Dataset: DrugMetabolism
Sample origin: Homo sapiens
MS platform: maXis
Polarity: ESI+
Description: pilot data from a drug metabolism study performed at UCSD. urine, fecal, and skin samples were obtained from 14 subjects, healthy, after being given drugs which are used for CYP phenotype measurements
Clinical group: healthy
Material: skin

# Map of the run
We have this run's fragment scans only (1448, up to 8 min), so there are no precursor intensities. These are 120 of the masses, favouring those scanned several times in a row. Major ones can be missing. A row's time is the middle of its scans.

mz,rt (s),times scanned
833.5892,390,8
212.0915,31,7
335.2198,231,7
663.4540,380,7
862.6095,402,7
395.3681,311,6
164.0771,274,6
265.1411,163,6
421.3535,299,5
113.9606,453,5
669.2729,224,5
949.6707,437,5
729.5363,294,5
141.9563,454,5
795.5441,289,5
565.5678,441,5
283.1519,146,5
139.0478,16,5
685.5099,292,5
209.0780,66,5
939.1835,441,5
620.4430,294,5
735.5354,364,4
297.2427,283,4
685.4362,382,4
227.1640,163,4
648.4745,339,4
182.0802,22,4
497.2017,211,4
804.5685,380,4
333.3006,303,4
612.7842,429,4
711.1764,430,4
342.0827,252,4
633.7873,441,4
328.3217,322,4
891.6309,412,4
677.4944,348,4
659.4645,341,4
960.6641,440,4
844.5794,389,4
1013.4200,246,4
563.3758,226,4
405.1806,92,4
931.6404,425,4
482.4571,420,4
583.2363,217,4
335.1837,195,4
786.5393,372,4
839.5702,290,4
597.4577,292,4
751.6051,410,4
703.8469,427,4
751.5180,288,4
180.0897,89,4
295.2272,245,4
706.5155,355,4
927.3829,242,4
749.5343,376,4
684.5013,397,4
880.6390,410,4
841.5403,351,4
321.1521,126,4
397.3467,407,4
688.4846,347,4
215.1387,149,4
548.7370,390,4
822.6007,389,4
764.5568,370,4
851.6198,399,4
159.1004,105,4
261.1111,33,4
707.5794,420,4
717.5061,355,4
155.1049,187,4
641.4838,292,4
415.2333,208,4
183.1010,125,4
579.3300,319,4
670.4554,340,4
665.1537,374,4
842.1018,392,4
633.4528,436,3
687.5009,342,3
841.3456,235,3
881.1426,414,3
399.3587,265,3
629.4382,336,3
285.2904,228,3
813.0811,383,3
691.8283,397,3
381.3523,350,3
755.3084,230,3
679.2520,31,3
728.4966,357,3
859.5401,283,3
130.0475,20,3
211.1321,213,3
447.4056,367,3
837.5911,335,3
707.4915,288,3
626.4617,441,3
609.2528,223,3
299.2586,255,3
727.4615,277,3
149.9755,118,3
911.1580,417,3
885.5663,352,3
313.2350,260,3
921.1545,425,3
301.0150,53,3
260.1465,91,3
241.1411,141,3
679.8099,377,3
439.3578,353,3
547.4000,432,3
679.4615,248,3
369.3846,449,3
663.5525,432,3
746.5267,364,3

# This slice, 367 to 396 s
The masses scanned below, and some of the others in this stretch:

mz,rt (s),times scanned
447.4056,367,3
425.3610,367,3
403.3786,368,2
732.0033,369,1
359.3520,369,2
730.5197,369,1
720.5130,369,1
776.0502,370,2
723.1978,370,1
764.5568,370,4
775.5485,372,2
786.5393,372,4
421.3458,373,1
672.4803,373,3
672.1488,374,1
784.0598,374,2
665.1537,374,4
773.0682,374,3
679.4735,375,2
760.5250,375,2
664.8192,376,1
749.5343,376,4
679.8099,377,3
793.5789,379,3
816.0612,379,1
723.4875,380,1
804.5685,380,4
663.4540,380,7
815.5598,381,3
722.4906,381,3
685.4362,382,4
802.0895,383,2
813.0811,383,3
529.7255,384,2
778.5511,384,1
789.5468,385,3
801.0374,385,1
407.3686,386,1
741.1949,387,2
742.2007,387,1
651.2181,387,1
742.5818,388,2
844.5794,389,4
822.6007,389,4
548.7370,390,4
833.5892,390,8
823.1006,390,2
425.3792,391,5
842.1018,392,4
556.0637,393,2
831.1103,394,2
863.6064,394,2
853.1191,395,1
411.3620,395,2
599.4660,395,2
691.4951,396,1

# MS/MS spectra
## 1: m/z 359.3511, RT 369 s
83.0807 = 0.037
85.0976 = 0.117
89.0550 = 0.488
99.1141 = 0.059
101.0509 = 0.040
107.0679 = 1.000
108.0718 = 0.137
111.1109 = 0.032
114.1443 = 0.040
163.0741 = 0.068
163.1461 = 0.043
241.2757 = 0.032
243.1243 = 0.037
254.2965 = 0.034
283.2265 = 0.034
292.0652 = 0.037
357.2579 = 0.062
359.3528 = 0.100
Ion formula C22H47O3+; adduct and structure open. A better scan would help confirm this. Some main peaks are unassigned, so the spectrum may be mixed.

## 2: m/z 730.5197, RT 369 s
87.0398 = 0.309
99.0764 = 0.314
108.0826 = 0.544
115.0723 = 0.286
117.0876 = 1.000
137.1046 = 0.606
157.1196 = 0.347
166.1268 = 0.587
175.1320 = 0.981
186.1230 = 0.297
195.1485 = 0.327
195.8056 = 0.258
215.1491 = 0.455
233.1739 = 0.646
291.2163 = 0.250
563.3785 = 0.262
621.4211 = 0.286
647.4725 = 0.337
Best ion formula, uncertain: C41H74NNaO6P+. Another ion of the same compound would help confirm this.

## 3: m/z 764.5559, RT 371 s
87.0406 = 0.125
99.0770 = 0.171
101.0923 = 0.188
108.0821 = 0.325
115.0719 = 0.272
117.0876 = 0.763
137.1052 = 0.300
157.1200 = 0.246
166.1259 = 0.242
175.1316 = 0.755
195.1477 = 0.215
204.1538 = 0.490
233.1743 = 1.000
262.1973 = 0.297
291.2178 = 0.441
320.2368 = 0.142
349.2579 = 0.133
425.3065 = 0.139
Best ion formula, uncertain: C42H79NNaO9+. Another ion of the same compound would help confirm this.

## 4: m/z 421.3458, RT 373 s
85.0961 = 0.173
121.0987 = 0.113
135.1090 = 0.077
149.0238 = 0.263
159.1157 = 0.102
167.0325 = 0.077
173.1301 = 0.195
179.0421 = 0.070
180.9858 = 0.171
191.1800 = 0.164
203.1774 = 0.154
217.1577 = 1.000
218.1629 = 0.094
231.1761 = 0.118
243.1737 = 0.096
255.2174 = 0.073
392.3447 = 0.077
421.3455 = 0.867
Best ion formula, uncertain: C30H45O+.
Peaks: 421.3455 C30H45O+ precursor; 243.1737 C17H23O+; 217.1577 C15H21O+; 203.1774 C15H23+; 191.1800 C14H23+; 173.1301 C13H17+; 159.1157 C12H15+

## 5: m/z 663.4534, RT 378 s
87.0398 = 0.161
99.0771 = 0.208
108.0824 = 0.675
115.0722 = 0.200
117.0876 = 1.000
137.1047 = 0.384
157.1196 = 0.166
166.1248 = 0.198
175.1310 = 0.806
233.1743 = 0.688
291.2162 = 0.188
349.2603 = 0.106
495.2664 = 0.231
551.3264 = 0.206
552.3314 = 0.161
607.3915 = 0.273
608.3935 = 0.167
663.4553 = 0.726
Ion formula C42H64O4P+; adduct and structure open. A better scan would help confirm this. Some main peaks are unassigned, so the spectrum may be mixed.

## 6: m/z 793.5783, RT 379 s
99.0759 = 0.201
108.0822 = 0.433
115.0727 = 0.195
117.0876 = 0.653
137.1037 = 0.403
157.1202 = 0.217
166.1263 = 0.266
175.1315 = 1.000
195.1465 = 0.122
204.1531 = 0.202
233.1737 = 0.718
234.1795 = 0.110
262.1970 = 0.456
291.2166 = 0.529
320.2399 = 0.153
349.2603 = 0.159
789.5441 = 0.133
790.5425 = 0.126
Best ion formula, uncertain: C44H83NaO8P+. Another ion of the same compound would help confirm this. Some main peaks are unassigned, so the spectrum may be mixed.

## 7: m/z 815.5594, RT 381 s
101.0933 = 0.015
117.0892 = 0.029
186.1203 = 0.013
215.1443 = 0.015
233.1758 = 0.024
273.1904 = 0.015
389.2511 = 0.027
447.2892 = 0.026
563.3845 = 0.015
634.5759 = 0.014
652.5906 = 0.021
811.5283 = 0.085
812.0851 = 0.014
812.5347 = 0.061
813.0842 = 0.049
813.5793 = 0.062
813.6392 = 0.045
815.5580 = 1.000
Best ion formula, uncertain: C46H81NaO8P+. Another ion of the same compound would help confirm this.

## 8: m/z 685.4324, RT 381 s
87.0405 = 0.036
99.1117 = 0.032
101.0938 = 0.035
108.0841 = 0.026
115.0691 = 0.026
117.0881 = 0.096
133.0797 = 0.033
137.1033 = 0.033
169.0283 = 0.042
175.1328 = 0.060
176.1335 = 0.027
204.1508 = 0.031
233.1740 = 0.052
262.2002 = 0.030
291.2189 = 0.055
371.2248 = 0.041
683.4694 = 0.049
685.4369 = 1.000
Ion formula C42H63NaO4P+; adduct and structure open. Another ion of the same compound would help confirm this.

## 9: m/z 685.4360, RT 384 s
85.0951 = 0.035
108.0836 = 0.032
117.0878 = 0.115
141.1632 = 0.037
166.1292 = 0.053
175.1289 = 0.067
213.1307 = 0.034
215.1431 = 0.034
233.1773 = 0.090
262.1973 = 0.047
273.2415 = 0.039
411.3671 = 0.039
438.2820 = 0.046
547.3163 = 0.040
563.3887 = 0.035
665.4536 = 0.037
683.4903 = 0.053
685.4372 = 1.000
Ion formula C42H63NaO4P+; adduct and structure open. Another ion of the same compound would help confirm this.

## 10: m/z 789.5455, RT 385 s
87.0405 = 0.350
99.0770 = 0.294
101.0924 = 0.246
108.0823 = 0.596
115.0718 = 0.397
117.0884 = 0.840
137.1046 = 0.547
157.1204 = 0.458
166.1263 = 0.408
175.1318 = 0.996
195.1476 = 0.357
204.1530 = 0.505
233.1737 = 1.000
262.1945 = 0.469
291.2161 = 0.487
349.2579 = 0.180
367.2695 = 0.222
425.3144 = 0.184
Best ion formula, uncertain: C46H78O8P+. Another ion of the same compound would help confirm this. Some main peaks are unassigned, so the spectrum may be mixed.

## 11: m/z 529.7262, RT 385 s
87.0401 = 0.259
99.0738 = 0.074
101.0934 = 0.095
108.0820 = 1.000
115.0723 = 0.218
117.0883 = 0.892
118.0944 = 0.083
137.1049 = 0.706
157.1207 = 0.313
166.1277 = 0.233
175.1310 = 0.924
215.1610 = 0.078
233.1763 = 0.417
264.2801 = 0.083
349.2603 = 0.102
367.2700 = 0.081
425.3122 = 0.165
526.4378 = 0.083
By mass alone: 108.0820 C7H10N+.

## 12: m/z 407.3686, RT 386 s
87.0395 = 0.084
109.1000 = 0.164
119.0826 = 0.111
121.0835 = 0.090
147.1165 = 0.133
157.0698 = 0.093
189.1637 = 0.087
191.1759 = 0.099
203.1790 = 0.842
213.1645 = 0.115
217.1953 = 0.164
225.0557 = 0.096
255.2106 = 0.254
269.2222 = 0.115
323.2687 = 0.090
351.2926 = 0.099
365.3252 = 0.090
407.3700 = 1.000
Ion formula C30H47+; adduct and structure open. A better scan would help confirm this.
Peaks: 407.3700 C30H47+ precursor; 323.2687 C24H35+ (loss of C6H12); 255.2106 C19H27+; 217.1953 C16H25+; 213.1645 C16H21+; 203.1790 C15H23+; 189.1637 C14H21+; 147.1165 C11H15+; 109.1000 C8H13+

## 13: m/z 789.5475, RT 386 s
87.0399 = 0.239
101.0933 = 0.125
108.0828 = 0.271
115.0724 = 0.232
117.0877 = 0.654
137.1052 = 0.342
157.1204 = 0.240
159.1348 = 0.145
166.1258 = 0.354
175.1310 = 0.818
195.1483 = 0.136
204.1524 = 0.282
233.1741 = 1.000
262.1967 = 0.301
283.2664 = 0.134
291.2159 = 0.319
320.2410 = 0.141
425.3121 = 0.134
Best ion formula, uncertain: C46H78O8P+. Another ion of the same compound would help confirm this.

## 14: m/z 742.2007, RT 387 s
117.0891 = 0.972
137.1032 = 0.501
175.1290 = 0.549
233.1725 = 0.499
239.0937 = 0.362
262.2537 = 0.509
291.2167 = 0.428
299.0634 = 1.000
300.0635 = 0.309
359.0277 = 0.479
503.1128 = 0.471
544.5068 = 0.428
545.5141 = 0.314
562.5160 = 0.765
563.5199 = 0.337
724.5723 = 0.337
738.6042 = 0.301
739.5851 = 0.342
Reads as siloxane background ion. A better scan would help confirm this.

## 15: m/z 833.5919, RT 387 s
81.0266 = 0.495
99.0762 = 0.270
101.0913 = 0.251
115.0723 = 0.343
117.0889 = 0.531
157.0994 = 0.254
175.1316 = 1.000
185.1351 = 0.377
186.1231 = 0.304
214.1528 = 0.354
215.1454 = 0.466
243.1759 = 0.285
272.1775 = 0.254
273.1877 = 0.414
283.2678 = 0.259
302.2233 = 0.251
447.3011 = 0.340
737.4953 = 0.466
Tentatively the lipid PC 40:7 (C48H82NO8P, [M+H]+). The selected precursor is its M+1 isotope peak.

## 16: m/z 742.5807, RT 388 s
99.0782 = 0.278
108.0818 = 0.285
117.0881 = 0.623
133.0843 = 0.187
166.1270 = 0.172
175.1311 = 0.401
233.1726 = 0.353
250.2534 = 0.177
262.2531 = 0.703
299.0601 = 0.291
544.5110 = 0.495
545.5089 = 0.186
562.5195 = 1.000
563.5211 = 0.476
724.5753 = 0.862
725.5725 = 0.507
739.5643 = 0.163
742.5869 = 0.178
Likely the lipid HexCer 36:2;O3 (C42H79NO9, [M+H]+).
Peaks: 742.5869 C42H80NO9+ precursor; 724.5753 C42H78NO8+ (loss of H2O); 562.5195 C36H68NO3+; 544.5110 C36H66NO2+; 262.2531 C18H32N+; 250.2534 C17H32N+; 233.1726 C12H25O4+; 175.1311 C9H19O3+; 108.0818 C7H10N+

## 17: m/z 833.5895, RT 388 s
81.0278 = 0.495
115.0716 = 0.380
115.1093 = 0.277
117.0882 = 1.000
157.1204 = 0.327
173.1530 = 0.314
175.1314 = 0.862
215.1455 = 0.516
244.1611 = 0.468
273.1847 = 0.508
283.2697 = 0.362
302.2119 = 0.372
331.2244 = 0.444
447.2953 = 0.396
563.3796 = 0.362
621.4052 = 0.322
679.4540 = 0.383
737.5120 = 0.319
Best ion formula, uncertain: C48H83NO8P+. The selected precursor is its M+1 isotope peak.

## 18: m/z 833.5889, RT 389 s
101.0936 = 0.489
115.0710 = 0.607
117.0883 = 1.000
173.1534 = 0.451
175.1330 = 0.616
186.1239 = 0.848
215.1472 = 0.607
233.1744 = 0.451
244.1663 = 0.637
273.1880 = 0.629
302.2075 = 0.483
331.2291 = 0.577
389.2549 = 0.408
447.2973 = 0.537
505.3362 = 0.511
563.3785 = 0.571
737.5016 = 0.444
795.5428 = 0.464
Best ion formula, uncertain: C48H83NO8P+. The selected precursor is its M+1 isotope peak.

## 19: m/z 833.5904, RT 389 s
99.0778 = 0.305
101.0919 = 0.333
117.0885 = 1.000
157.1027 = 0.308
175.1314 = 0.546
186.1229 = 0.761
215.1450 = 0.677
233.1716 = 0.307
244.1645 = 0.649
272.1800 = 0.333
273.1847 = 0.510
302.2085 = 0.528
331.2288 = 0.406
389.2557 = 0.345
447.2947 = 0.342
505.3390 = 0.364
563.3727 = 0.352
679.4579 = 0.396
Best ion formula, uncertain: C48H83NO8P+. The selected precursor is its M+1 isotope peak.

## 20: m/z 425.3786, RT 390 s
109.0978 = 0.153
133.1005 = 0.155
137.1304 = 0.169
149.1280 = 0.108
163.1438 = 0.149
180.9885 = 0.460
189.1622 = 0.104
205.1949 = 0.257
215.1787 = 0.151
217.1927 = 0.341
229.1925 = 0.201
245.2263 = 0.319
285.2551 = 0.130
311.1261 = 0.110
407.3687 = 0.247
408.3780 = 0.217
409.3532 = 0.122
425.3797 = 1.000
Ion formula C30H49O+; adduct and structure open.

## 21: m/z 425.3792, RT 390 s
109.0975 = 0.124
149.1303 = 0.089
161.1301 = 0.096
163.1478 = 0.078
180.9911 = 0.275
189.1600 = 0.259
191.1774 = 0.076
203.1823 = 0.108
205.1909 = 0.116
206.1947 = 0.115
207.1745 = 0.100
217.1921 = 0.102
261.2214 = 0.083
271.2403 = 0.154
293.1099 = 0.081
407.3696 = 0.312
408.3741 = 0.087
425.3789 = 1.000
Ion formula C30H49O+; adduct and structure open.

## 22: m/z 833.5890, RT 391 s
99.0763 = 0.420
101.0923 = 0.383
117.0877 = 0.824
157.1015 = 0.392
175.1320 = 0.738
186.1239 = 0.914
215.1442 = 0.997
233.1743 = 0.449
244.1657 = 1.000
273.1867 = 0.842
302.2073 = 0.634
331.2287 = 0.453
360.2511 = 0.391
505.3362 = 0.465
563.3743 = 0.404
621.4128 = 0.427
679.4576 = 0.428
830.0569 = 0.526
Tentatively the lipid PC 40:7 (C48H82NO8P, [M+H]+). The selected precursor is its M+1 isotope peak.

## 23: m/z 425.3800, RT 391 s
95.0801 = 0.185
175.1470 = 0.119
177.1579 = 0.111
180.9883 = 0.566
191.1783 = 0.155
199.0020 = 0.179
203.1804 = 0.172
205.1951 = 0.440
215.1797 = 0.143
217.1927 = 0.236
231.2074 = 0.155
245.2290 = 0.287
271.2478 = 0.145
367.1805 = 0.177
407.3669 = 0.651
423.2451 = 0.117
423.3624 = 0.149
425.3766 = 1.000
Best ion formula, uncertain: C30H49O+.

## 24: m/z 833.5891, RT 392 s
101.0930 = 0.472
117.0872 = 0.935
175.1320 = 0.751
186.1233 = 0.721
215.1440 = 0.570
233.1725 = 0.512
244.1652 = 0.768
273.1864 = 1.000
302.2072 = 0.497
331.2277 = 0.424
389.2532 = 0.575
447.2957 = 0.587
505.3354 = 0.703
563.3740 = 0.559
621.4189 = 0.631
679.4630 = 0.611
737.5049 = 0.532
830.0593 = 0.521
Best ion formula, uncertain: C48H83NO8P+. The selected precursor is its M+1 isotope peak.

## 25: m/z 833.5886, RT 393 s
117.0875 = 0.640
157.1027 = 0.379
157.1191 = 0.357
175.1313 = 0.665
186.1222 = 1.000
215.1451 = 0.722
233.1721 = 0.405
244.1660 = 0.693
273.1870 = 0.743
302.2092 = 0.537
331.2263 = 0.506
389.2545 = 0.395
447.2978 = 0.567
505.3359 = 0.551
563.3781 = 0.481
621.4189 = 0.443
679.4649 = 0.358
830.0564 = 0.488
Best ion formula, uncertain: C48H83NO8P+. The selected precursor is its M+1 isotope peak.

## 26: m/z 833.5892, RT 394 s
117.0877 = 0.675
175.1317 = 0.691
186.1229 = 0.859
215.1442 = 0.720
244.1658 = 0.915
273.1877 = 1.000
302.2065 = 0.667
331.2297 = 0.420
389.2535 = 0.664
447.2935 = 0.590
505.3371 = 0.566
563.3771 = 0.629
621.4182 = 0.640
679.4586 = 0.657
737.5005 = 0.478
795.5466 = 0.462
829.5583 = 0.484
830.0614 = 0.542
Best ion formula, uncertain: C48H83NO8P+. The selected precursor is its M+1 isotope peak.

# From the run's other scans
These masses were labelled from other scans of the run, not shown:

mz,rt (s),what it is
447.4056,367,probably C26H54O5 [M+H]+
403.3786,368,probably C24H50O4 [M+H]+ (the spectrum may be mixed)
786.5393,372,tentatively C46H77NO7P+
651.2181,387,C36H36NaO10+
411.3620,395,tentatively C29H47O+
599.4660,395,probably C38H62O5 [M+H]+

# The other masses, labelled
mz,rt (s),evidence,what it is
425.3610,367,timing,probably [M+Na]+ of the molecule that gives 403.3786 (C24H50O4)
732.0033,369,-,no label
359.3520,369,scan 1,probably C22H47O3+ (the spectrum may be mixed)
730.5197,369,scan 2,tentatively C41H74NNaO6P+
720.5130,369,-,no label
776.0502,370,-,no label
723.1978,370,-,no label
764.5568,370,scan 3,tentatively C42H79NNaO9+
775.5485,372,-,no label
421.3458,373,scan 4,tentatively C30H45O+
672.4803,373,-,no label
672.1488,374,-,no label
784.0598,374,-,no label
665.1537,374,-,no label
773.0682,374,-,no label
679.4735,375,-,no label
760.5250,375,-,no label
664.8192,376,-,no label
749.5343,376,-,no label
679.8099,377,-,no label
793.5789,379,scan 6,tentatively C44H83NaO8P+ (the spectrum may be mixed)
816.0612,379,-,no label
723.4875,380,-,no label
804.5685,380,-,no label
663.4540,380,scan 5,probably C42H64O4P+ (the spectrum may be mixed)
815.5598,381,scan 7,tentatively C46H81NaO8P+
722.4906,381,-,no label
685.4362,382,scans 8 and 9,probably C42H63NaO4P+
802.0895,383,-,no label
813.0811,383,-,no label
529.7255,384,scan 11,no label
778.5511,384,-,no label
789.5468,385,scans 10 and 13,tentatively C46H78O8P+ (the spectrum may be mixed)
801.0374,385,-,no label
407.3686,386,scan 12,probably C30H47+
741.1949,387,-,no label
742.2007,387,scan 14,probably a siloxane background ion
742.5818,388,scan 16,"likely HexCer 36:2;O3, C42H79NO9 [M+H]+"
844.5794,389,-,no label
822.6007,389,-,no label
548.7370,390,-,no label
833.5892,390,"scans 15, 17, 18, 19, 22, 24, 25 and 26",perhaps an isotope peak of C48H83NO8P+
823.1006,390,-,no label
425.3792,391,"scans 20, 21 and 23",probably C30H49O+
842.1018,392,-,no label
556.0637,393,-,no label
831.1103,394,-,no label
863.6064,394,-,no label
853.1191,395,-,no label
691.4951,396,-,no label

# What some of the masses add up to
- At 368 s, 2 masses probably come from one molecule, C24H50O4: 403.3786 [M+H]+ and 425.3610 [M+Na]+.